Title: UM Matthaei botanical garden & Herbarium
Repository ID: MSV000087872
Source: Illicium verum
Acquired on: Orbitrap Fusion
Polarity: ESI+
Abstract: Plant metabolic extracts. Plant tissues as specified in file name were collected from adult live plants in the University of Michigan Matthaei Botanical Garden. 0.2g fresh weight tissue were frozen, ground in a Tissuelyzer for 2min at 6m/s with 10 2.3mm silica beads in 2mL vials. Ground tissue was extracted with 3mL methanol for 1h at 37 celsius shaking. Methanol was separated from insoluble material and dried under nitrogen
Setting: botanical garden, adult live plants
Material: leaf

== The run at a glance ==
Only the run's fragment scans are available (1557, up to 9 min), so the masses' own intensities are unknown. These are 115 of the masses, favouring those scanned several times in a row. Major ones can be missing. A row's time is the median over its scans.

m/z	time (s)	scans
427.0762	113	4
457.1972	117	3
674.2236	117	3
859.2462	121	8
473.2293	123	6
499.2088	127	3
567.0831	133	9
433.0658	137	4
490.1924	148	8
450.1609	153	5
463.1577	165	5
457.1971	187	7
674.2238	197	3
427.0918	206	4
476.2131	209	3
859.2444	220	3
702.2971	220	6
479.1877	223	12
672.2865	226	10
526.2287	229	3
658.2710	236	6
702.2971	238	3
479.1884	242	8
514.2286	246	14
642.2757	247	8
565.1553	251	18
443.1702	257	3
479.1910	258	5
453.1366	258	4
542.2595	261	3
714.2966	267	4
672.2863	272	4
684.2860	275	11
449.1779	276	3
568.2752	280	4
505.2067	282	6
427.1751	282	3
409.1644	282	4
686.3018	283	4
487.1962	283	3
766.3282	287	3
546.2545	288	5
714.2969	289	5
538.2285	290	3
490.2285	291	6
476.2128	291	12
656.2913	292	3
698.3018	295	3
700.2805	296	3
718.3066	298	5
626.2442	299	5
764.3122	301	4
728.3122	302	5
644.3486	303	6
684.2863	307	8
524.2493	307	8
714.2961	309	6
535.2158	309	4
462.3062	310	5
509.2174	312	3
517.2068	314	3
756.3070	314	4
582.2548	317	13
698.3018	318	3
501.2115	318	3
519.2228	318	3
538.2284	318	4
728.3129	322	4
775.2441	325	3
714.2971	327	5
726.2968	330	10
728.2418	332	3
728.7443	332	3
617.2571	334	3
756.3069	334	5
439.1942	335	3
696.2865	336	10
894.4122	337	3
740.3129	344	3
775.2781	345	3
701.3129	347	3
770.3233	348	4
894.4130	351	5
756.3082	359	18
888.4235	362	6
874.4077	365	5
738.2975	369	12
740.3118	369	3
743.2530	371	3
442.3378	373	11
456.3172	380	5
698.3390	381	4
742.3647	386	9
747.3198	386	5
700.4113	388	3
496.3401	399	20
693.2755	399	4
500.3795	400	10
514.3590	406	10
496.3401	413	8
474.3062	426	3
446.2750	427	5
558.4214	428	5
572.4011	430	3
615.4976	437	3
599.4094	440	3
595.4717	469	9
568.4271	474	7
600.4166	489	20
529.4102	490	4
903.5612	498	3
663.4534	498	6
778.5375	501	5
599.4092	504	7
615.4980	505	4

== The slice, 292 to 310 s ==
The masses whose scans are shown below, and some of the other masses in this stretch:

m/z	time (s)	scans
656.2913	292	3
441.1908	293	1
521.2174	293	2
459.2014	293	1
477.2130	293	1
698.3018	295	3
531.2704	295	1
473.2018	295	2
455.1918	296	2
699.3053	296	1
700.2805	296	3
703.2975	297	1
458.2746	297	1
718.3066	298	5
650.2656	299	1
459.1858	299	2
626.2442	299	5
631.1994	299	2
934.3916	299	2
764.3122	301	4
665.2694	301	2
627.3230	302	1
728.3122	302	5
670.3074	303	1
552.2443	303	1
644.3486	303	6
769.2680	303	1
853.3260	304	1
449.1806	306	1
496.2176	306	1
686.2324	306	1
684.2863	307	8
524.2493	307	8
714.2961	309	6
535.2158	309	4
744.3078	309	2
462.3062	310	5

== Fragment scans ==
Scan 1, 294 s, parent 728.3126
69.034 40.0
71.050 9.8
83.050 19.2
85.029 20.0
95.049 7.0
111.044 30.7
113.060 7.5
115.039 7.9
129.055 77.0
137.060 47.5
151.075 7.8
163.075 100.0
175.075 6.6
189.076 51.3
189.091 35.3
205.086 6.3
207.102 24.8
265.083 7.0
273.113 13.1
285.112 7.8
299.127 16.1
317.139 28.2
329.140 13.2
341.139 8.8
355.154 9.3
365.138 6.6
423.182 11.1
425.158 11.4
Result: Ion C34H50NO16+, likely [M+NH4]+ of C34H46O16; structure open. Estimated probability 0.78.
Peak formulas, by exact mass: 69.034 = C4H5O+; 71.050 = C4H7O+; 83.050 = C5H7O+; 85.029 = C4H5O2+; 95.049 = C6H7O+; 111.044 = C6H7O2+; 113.060 = C6H9O2+; 115.039 = C5H7O3+; 129.055 = C6H9O3+; 151.075 = C9H11O2+; 163.075 = C10H11O2+; 175.075 = C11H11O2+; 189.076 = C8H13O5+; 189.091 = C12H13O2+; 205.086 = C12H13O3+; 207.102 = C12H15O3+; 273.113 = C16H17O4+; 285.112 = C17H17O4+; 299.127 = C18H19O4+; 317.139 = C18H21O5+; 329.140 = C19H21O5+; 341.139 = C20H21O5+; 355.154 = C21H23O5+; 365.138 = C22H21O5+

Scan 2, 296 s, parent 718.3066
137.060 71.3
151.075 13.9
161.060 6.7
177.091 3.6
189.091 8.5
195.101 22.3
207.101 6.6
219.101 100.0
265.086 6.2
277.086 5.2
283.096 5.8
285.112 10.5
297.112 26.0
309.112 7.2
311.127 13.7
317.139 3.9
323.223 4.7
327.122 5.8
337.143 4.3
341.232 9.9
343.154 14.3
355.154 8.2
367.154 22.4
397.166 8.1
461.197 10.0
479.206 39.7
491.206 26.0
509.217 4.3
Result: Ion C36H48NO14+, likely [M+NH4]+ of C36H44O14; structure open. Estimated probability 0.96. Likely class: 2-arylbenzofuran flavonoids.
Peak formulas, by exact mass: 151.075 = C9H11O2+; 161.060 = C10H9O2+; 189.091 = C12H13O2+; 195.101 = C11H15O3+; 207.101 = C12H15O3+; 219.101 = C13H15O3+; 265.086 = C17H13O3+; 277.086 = C18H13O3+; 283.096 = C17H15O4+; 285.112 = C17H17O4+; 297.112 = C18H17O4+; 309.112 = C19H17O4+; 311.127 = C19H19O4+; 323.223 = C19H31O4+; 327.122 = C19H19O5+; 337.143 = C21H21O4+; 341.232 = C19H33O5+; 343.154 = C20H23O5+; 355.154 = C21H23O5+; 367.154 = C22H23O5+; 397.166 = C23H25O6+; 461.197 = C28H29O6+; 479.206 = C28H31O7+; 491.206 = C29H31O7+; 509.217 = C29H33O8+

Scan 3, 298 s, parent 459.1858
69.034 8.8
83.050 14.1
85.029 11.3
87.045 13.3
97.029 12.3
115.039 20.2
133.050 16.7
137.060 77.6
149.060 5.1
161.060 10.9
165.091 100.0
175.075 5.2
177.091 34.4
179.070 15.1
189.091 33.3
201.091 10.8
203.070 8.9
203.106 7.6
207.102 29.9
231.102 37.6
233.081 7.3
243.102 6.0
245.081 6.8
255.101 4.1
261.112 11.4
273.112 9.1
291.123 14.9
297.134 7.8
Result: Ion C21H31O11+, likely [M+H]+ of C21H30O11; structure open. Estimated probability 0.81.
Peak formulas, by exact mass: 69.034 = C4H5O+; 83.050 = C5H7O+; 85.029 = C4H5O2+; 87.045 = C4H7O2+; 97.029 = C5H5O2+; 115.039 = C5H7O3+; 133.050 = C5H9O4+; 149.060 = C9H9O2+; 161.060 = C10H9O2+; 165.091 = C10H13O2+; 175.075 = C11H11O2+; 177.091 = C11H13O2+; 179.070 = C10H11O3+; 189.091 = C12H13O2+; 201.091 = C13H13O2+; 203.070 = C12H11O3+; 203.106 = C13H15O2+; 207.102 = C12H15O3+; 231.102 = C14H15O3+; 233.081 = C13H13O4+; 243.102 = C15H15O3+; 245.081 = C14H13O4+; 261.112 = C15H17O4+ (C6H14O7 lost); 291.123 = C16H19O5+ (C5H12O6 lost); 297.134 = C15H21O6+ (C6H10O5 lost)

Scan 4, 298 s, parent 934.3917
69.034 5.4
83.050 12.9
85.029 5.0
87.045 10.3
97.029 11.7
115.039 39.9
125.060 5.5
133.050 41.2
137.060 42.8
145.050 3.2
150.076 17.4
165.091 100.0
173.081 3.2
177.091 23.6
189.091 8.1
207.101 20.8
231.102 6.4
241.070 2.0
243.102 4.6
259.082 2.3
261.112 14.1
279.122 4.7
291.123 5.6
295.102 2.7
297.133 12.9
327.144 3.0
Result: Appears at about the same time as scan 3, and the two masses fit one molecule, C21H30O11, as [M+H]+ there and [2M+NH4]+ here. The ion is then C42H64NO22+.
Peak formulas, by exact mass: 69.034 = C4H5O+; 83.050 = C5H7O+; 85.029 = C4H5O2+; 87.045 = C4H7O2+; 97.029 = C5H5O2+; 115.039 = C5H7O3+; 125.060 = C7H9O2+; 133.050 = C5H9O4+; 150.076 = C5H12NO4+; 165.091 = C10H13O2+; 177.091 = C11H13O2+; 189.091 = C12H13O2+; 207.101 = C12H15O3+; 231.102 = C14H15O3+; 243.102 = C15H15O3+; 261.112 = C15H17O4+; 279.122 = C15H19O5+; 291.123 = C16H19O5+; 297.133 = C15H21O6+

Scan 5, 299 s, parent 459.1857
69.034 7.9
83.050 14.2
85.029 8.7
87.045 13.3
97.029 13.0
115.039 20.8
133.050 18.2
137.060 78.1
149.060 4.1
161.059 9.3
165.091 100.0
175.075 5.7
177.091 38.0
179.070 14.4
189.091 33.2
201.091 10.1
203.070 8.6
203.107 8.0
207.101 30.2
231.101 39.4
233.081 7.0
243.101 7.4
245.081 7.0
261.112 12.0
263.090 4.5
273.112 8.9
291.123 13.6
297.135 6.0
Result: Ion C21H31O11+, likely [M+H]+ of C21H30O11; structure open. Estimated probability 0.81.
Peak formulas, by exact mass: 69.034 = C4H5O+; 83.050 = C5H7O+; 85.029 = C4H5O2+; 87.045 = C4H7O2+; 97.029 = C5H5O2+; 115.039 = C5H7O3+; 133.050 = C5H9O4+; 149.060 = C9H9O2+; 161.059 = C10H9O2+; 165.091 = C10H13O2+; 175.075 = C11H11O2+; 177.091 = C11H13O2+; 179.070 = C10H11O3+; 189.091 = C12H13O2+; 201.091 = C13H13O2+; 203.070 = C12H11O3+; 203.107 = C13H15O2+; 207.101 = C12H15O3+; 231.101 = C14H15O3+; 233.081 = C13H13O4+; 243.101 = C15H15O3+; 245.081 = C14H13O4+; 261.112 = C15H17O4+ (C6H14O7 lost); 263.090 = C14H15O5+ (C7H16O6 lost); 291.123 = C16H19O5+ (C5H12O6 lost); 297.135 = C15H21O6+ (C6H10O5 lost)

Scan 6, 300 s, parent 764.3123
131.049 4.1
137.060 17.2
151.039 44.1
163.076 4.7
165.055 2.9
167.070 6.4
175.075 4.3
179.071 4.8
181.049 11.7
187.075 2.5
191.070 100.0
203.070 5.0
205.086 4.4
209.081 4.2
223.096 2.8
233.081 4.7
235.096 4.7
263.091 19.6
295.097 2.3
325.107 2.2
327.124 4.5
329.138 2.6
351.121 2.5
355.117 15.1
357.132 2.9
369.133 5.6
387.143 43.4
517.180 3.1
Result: [M+NH4]+ of C37H46O16; a weak lead is COc1cc(C2OC(c3cc(OC)c(OC(CO)C(O)c4ccc(OC5OC(CO)C(O)C(O)C5O)c(OC)c4)c(OC)c3)C3COCC23)ccc1O or something close to it. Estimated probability 0.52. Likely class: Lignan glycosides.
Peak formulas, by exact mass: 131.049 = C9H7O+; 151.039 = C8H7O3+; 163.076 = C10H11O2+; 167.070 = C9H11O3+; 175.075 = C11H11O2+; 179.071 = C10H11O3+; 181.049 = C9H9O4+; 191.070 = C11H11O3+; 203.070 = C12H11O3+; 205.086 = C12H13O3+; 209.081 = C11H13O4+; 233.081 = C13H13O4+; 235.096 = C13H15O4+; 263.091 = C14H15O5+; 327.124 = C19H19O5+; 355.117 = C20H19O6+; 369.133 = C21H21O6+; 387.143 = C21H23O7+

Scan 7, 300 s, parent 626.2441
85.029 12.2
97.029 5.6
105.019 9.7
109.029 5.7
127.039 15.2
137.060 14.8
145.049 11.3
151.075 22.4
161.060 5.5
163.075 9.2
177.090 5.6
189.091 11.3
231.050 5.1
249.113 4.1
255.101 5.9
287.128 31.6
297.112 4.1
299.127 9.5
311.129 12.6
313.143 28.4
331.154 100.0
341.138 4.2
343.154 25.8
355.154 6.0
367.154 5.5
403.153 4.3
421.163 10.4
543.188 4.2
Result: Ion C29H40NO14+, likely [M+NH4]+ of C29H36O14; structure open. Estimated probability 0.95.
Structure candidates for C29H36O14 [M+NH4]+, most likely first: COc1cc(C2Oc3c(OC)cc(CCCO)cc3C2COC2OC(COC(=O)CC(=O)O)C(O)C(O)C2O)ccc1O (in silico) (0.21); none of these (0.79)
Peak formulas, by exact mass: 85.029 = C4H5O2+; 97.029 = C5H5O2+; 105.019 = C3H5O4+; 109.029 = C6H5O2+; 127.039 = C6H7O3+; 145.049 = C6H9O4+; 151.075 = C9H11O2+; 161.060 = C10H9O2+; 163.075 = C10H11O2+; 177.090 = C11H13O2+; 189.091 = C12H13O2+; 231.050 = C9H11O7+; 249.113 = C14H17O4+; 255.101 = C16H15O3+; 287.128 = C17H19O4+; 297.112 = C18H17O4+; 299.127 = C18H19O4+; 311.129 = C19H19O4+; 313.143 = C19H21O4+; 331.154 = C19H23O5+; 341.138 = C20H21O5+; 343.154 = C20H23O5+; 355.154 = C21H23O5+; 367.154 = C22H23O5+; 543.188 = C28H31O11+

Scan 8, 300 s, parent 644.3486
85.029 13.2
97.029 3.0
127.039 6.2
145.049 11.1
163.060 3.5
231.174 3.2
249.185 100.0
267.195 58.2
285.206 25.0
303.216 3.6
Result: Ion C28H54NO15+, likely [M+NH4]+ of C28H50O15; structure open. Estimated probability 0.99. Likely class: Fatty Acyls.
Peak formulas, by exact mass: 85.029 = C4H5O2+; 127.039 = C6H7O3+; 145.049 = C6H9O4+; 249.185 = C16H25O2+; 267.195 = C16H27O3+; 285.206 = C16H29O4+

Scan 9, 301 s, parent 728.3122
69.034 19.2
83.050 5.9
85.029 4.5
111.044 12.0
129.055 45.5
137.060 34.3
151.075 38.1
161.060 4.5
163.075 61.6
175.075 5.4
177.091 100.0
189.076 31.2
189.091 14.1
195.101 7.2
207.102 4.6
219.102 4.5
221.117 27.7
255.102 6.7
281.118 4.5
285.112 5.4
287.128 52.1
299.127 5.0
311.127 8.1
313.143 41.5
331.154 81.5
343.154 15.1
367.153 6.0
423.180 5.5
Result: Ion C34H50NO16+, likely [M+NH4]+ of C34H46O16; structure open. Estimated probability 0.98. Likely class: 2-arylbenzofuran flavonoids.
Peak formulas, by exact mass: 69.034 = C4H5O+; 83.050 = C5H7O+; 85.029 = C4H5O2+; 111.044 = C6H7O2+; 129.055 = C6H9O3+; 151.075 = C9H11O2+; 161.060 = C10H9O2+; 163.075 = C10H11O2+; 175.075 = C11H11O2+; 177.091 = C11H13O2+; 189.076 = C8H13O5+; 189.091 = C12H13O2+; 195.101 = C11H15O3+; 207.102 = C12H15O3+; 219.102 = C13H15O3+; 221.117 = C13H17O3+; 255.102 = C16H15O3+; 281.118 = C18H17O3+; 285.112 = C17H17O4+; 287.128 = C17H19O4+; 299.127 = C18H19O4+; 311.127 = C19H19O4+; 313.143 = C19H21O4+; 331.154 = C19H23O5+; 343.154 = C20H23O5+; 367.153 = C22H23O5+

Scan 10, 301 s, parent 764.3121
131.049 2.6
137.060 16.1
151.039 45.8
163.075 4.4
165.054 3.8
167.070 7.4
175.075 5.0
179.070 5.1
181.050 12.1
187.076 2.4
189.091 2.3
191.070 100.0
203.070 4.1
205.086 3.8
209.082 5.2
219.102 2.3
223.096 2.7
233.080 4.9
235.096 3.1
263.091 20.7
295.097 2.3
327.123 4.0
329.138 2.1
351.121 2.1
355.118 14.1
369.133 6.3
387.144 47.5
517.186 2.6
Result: [M+NH4]+ of C37H46O16; a weak lead is COc1cc(C2OC(c3cc(OC)c(OC(CO)C(O)c4ccc(OC5OC(CO)C(O)C(O)C5O)c(OC)c4)c(OC)c3)C3COCC23)ccc1O or something close to it. Estimated probability 0.52. Likely class: Lignan glycosides.
Peak formulas, by exact mass: 151.039 = C8H7O3+; 163.075 = C10H11O2+; 167.070 = C9H11O3+; 175.075 = C11H11O2+; 179.070 = C10H11O3+; 181.050 = C9H9O4+; 191.070 = C11H11O3+; 203.070 = C12H11O3+; 209.082 = C11H13O4+; 233.080 = C13H13O4+; 263.091 = C14H15O5+; 327.123 = C19H19O5+; 355.118 = C20H19O6+; 369.133 = C21H21O6+; 387.144 = C21H23O7+

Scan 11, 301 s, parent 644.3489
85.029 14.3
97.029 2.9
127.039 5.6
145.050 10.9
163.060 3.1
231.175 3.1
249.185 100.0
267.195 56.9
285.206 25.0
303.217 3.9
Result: Ion C28H54NO15+, likely [M+NH4]+ of C28H50O15; structure open. Estimated probability 0.99. Likely class: Fatty Acyls.
Peak formulas, by exact mass: 85.029 = C4H5O2+; 127.039 = C6H7O3+; 145.050 = C6H9O4+; 249.185 = C16H25O2+; 267.195 = C16H27O3+; 285.206 = C16H29O4+

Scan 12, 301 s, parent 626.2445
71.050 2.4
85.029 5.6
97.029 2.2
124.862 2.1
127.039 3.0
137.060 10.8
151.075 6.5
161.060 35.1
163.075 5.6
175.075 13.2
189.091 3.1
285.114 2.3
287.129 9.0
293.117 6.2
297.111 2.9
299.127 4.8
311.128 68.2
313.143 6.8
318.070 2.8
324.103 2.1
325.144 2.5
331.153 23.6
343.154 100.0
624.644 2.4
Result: Ion C29H40NO14+, likely [M+NH4]+ of C29H36O14; structure open. Estimated probability 0.95.
Peak formulas, by exact mass: 85.029 = C4H5O2+; 151.075 = C9H11O2+; 161.060 = C10H9O2+; 163.075 = C10H11O2+; 175.075 = C11H11O2+; 287.129 = C17H19O4+; 293.117 = C19H17O3+; 299.127 = C18H19O4+; 311.128 = C19H19O4+; 313.143 = C19H21O4+; 331.153 = C19H23O5+; 343.154 = C20H23O5+

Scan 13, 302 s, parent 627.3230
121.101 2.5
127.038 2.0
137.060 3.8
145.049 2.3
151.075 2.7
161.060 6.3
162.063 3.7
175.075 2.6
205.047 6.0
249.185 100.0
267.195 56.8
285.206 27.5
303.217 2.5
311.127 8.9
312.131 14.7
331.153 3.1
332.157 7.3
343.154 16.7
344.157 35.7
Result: Comes out with scan 8, and the two masses fit one molecule, C28H50O15, as [M+NH4]+ there and [M+H]+ here. The ion is then C28H51O15+.
Peak formulas, by exact mass: 161.060 = C10H9O2+; 249.185 = C16H25O2+; 267.195 = C16H27O3+; 285.206 = C16H29O4+; 311.127 = C19H19O4+; 343.154 = C20H23O5+; 344.157 = C27H20+•

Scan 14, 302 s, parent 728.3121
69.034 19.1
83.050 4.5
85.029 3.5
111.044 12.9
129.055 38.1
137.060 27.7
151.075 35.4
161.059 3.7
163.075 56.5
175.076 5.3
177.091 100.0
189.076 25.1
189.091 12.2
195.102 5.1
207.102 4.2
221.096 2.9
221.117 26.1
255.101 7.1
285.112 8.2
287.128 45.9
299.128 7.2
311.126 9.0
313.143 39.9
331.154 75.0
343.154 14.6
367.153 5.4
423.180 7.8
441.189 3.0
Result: Ion C34H50NO16+, likely [M+NH4]+ of C34H46O16; structure open. Estimated probability 0.98. Likely class: 2-arylbenzofuran flavonoids.
Peak formulas, by exact mass: 69.034 = C4H5O+; 83.050 = C5H7O+; 111.044 = C6H7O2+; 129.055 = C6H9O3+; 151.075 = C9H11O2+; 163.075 = C10H11O2+; 175.076 = C11H11O2+; 177.091 = C11H13O2+; 189.076 = C8H13O5+; 189.091 = C12H13O2+; 195.102 = C11H15O3+; 207.102 = C12H15O3+; 221.117 = C13H17O3+; 255.101 = C16H15O3+; 285.112 = C17H17O4+; 287.128 = C17H19O4+; 299.128 = C18H19O4+; 311.126 = C19H19O4+; 313.143 = C19H21O4+; 331.154 = C19H23O5+; 343.154 = C20H23O5+; 367.153 = C22H23O5+

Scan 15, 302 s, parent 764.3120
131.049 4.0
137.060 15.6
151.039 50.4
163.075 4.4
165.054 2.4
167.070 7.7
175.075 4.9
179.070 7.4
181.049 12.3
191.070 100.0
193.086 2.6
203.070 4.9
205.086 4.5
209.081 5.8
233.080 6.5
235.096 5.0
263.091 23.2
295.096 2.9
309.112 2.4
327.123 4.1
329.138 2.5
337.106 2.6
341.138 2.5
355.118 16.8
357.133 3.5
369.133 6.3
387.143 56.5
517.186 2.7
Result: [M+NH4]+ of C37H46O16; a weak lead is COc1cc(C2OC(c3cc(OC)c(OC(CO)C(O)c4ccc(OC5OC(CO)C(O)C(O)C5O)c(OC)c4)c(OC)c3)C3COCC23)ccc1O or something close to it. Estimated probability 0.52. Likely class: Lignan glycosides.
Peak formulas, by exact mass: 131.049 = C9H7O+; 151.039 = C8H7O3+; 163.075 = C10H11O2+; 167.070 = C9H11O3+; 175.075 = C11H11O2+; 179.070 = C10H11O3+; 181.049 = C9H9O4+; 191.070 = C11H11O3+; 203.070 = C12H11O3+; 205.086 = C12H13O3+; 209.081 = C11H13O4+; 233.080 = C13H13O4+; 235.096 = C13H15O4+; 263.091 = C14H15O5+; 327.123 = C19H19O5+; 355.118 = C20H19O6+; 369.133 = C21H21O6+; 387.143 = C21H23O7+

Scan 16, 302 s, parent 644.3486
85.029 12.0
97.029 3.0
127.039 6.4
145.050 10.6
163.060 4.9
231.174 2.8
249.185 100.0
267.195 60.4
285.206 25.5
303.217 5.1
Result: Ion C28H54NO15+, likely [M+NH4]+ of C28H50O15; structure open. Estimated probability 0.99. Likely class: Fatty Acyls.
Peak formulas, by exact mass: 85.029 = C4H5O2+; 127.039 = C6H7O3+; 145.050 = C6H9O4+; 163.060 = C6H11O5+; 249.185 = C16H25O2+; 267.195 = C16H27O3+; 285.206 = C16H29O4+; 303.217 = C16H31O5+

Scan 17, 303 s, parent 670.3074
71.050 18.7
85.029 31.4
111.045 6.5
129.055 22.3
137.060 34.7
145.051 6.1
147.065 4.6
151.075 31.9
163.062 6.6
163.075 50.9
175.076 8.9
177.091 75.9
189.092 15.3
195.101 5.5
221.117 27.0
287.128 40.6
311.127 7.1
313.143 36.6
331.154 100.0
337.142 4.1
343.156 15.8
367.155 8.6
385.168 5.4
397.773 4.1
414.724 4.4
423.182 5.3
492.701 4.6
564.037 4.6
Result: Ion C32H48NO14+, likely [M+NH4]+ of C32H44O14; structure open. Estimated probability 0.98. Likely class: 2-arylbenzofuran flavonoids.
Peak formulas, by exact mass: 71.050 = C4H7O+; 85.029 = C4H5O2+; 111.045 = C6H7O2+; 129.055 = C6H9O3+; 145.051 = C6H9O4+; 147.065 = C6H11O4+; 151.075 = C9H11O2+; 163.075 = C10H11O2+; 175.076 = C11H11O2+; 177.091 = C11H13O2+; 189.092 = C12H13O2+; 195.101 = C11H15O3+; 221.117 = C13H17O3+; 287.128 = C17H19O4+; 311.127 = C19H19O4+; 313.143 = C19H21O4+; 331.154 = C19H23O5+; 337.142 = C21H21O4+; 343.156 = C20H23O5+; 367.155 = C22H23O5+

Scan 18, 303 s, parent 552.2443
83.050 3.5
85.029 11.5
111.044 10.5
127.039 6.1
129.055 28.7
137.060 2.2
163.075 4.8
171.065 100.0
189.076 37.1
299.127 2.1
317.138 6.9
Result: Ion C27H38NO11+, likely [M+NH4]+ of C27H34O11; structure open. Estimated probability 0.80.
Peak formulas, by exact mass: 85.029 = C4H5O2+; 111.044 = C6H7O2+; 127.039 = C6H7O3+; 129.055 = C6H9O3+; 163.075 = C10H11O2+; 171.065 = C8H11O4+; 189.076 = C8H13O5+; 317.138 = C18H21O5+

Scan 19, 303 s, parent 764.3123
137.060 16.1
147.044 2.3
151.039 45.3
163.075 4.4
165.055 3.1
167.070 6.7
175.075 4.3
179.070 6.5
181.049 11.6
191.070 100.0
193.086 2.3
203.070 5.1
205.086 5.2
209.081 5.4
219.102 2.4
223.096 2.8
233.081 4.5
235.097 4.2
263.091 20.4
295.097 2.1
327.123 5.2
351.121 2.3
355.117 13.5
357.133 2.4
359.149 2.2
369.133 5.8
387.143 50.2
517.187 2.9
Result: [M+NH4]+ of C37H46O16; a weak lead is COc1cc(C2OC(c3cc(OC)c(OC(CO)C(O)c4ccc(OC5OC(CO)C(O)C(O)C5O)c(OC)c4)c(OC)c3)C3COCC23)ccc1O or something close to it. Estimated probability 0.52. Likely class: Lignan glycosides.
Peak formulas, by exact mass: 151.039 = C8H7O3+; 163.075 = C10H11O2+; 167.070 = C9H11O3+; 175.075 = C11H11O2+; 179.070 = C10H11O3+; 181.049 = C9H9O4+; 191.070 = C11H11O3+; 203.070 = C12H11O3+; 205.086 = C12H13O3+; 209.081 = C11H13O4+; 233.081 = C13H13O4+; 235.097 = C13H15O4+; 263.091 = C14H15O5+; 327.123 = C19H19O5+; 355.117 = C20H19O6+; 369.133 = C21H21O6+; 387.143 = C21H23O7+

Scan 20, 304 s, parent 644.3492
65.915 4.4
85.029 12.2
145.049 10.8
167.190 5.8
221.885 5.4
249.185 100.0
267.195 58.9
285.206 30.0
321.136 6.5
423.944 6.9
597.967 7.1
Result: Ion C28H54NO15+, likely [M+NH4]+ of C28H50O15; structure open. Estimated probability 0.97. Likely class: Fatty Acyls.
Peak formulas, by exact mass: 85.029 = C4H5O2+; 145.049 = C6H9O4+; 249.185 = C16H25O2+; 267.195 = C16H27O3+; 285.206 = C16H29O4+

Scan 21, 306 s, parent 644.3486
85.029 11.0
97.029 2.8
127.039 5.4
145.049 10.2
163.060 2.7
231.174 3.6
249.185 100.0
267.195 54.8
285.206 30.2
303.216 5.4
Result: Ion C28H54NO15+, likely [M+NH4]+ of C28H50O15; structure open. Estimated probability 0.99. Likely class: Fatty Acyls.
Peak formulas, by exact mass: 85.029 = C4H5O2+; 127.039 = C6H7O3+; 145.049 = C6H9O4+; 249.185 = C16H25O2+; 267.195 = C16H27O3+; 285.206 = C16H29O4+; 303.216 = C16H31O5+

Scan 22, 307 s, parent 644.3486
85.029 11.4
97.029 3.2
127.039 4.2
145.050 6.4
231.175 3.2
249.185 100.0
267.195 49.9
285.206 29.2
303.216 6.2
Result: Ion C28H54NO15+, likely [M+NH4]+ of C28H50O15; structure open. Estimated probability 0.99. Likely class: Fatty Acyls.
Peak formulas, by exact mass: 85.029 = C4H5O2+; 127.039 = C6H7O3+; 145.050 = C6H9O4+; 249.185 = C16H25O2+; 267.195 = C16H27O3+; 285.206 = C16H29O4+; 303.216 = C16H31O5+

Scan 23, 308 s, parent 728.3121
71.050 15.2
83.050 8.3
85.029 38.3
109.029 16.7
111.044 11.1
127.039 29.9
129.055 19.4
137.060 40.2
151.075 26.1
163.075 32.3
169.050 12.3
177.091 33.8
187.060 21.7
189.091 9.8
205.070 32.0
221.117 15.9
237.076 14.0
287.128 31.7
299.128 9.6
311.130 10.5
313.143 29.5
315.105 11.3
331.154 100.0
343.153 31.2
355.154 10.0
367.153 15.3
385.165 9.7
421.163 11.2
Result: Ion C34H50NO16+, likely [M+NH4]+ of C34H46O16; structure open. Estimated probability 0.97. Likely class: 2-arylbenzofuran flavonoids.
Peak formulas, by exact mass: 71.050 = C4H7O+; 83.050 = C5H7O+; 85.029 = C4H5O2+; 109.029 = C6H5O2+; 111.044 = C6H7O2+; 127.039 = C6H7O3+; 129.055 = C6H9O3+; 151.075 = C9H11O2+; 163.075 = C10H11O2+; 169.050 = C8H9O4+; 177.091 = C11H13O2+; 187.060 = C8H11O5+; 189.091 = C12H13O2+; 205.070 = C8H13O6+; 221.117 = C13H17O3+; 237.076 = C12H13O5+; 287.128 = C17H19O4+; 299.128 = C18H19O4+; 311.130 = C19H19O4+; 313.143 = C19H21O4+; 315.105 = C24H13N+•; 331.154 = C19H23O5+; 343.153 = C20H23O5+; 355.154 = C21H23O5+; 367.153 = C22H23O5+; 385.165 = C22H25O6+

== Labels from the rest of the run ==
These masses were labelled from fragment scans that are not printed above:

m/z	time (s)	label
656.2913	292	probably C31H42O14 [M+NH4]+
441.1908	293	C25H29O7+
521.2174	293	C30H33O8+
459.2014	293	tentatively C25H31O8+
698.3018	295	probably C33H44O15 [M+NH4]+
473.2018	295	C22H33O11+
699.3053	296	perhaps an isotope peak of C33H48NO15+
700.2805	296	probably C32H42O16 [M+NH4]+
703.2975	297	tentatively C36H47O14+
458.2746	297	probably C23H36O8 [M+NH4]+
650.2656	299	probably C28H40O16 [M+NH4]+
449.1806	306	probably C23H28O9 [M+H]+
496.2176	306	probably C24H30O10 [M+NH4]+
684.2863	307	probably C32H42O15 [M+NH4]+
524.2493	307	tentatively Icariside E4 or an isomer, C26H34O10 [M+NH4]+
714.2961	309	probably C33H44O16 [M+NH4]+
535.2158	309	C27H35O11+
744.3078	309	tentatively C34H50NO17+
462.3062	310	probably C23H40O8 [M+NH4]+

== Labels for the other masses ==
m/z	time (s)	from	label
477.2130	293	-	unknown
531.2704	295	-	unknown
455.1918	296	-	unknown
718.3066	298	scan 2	probably C36H44O14 [M+NH4]+
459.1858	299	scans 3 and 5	probably C21H30O11 [M+H]+
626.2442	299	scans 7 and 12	probably C29H36O14 [M+NH4]+
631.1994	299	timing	probably [M+Na]+ of the molecule that gives 626.2442 (C29H36O14)
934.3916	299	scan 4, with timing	probably [2M+NH4]+ of the molecule that gives 459.1858 (C21H30O11)
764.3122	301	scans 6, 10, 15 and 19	tentatively COc1cc(C2OC(c3cc(OC)c(OC(CO)C(O)c4ccc(OC5OC(CO)C(O)C(O)C5O)c(OC)c4)c(OC)c3)C3COCC23)ccc1O or an isomer, C37H46O16 [M+NH4]+
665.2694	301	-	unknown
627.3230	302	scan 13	probably C28H50O15 [M+H]+
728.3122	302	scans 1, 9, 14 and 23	probably C34H46O16 [M+NH4]+
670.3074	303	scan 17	probably C32H44O14 [M+NH4]+
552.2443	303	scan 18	probably C27H34O11 [M+NH4]+
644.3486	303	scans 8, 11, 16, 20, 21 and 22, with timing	probably [M+NH4]+ of the molecule that gives 627.3230 (C28H50O15)
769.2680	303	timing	probably [M+Na]+ of the molecule that gives 764.3122 (C37H46O16)
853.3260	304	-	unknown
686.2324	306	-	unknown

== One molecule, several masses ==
- At 299 s, 2 masses probably come from one molecule, C21H30O11: 459.1858 [M+H]+ and 934.3916 [2M+NH4]+.
- At 299 s, 2 masses probably come from one molecule, C29H36O14: 626.2442 [M+NH4]+ and 631.1994 [M+Na]+.
- At 301 s, 2 masses probably come from one molecule, tentatively COc1cc(C2OC(c3cc(OC)c(OC(CO)C(O)c4ccc(OC5OC(CO)C(O)C(O)C5O)c(OC)c4)c(OC)c3)C3COCC23)ccc1O or an isomer (C37H46O16): 764.3122 [M+NH4]+ and 769.2680 [M+Na]+.
- At 302 s, 2 masses probably come from one molecule, C28H50O15: 627.3230 [M+H]+ and 644.3486 [M+NH4]+.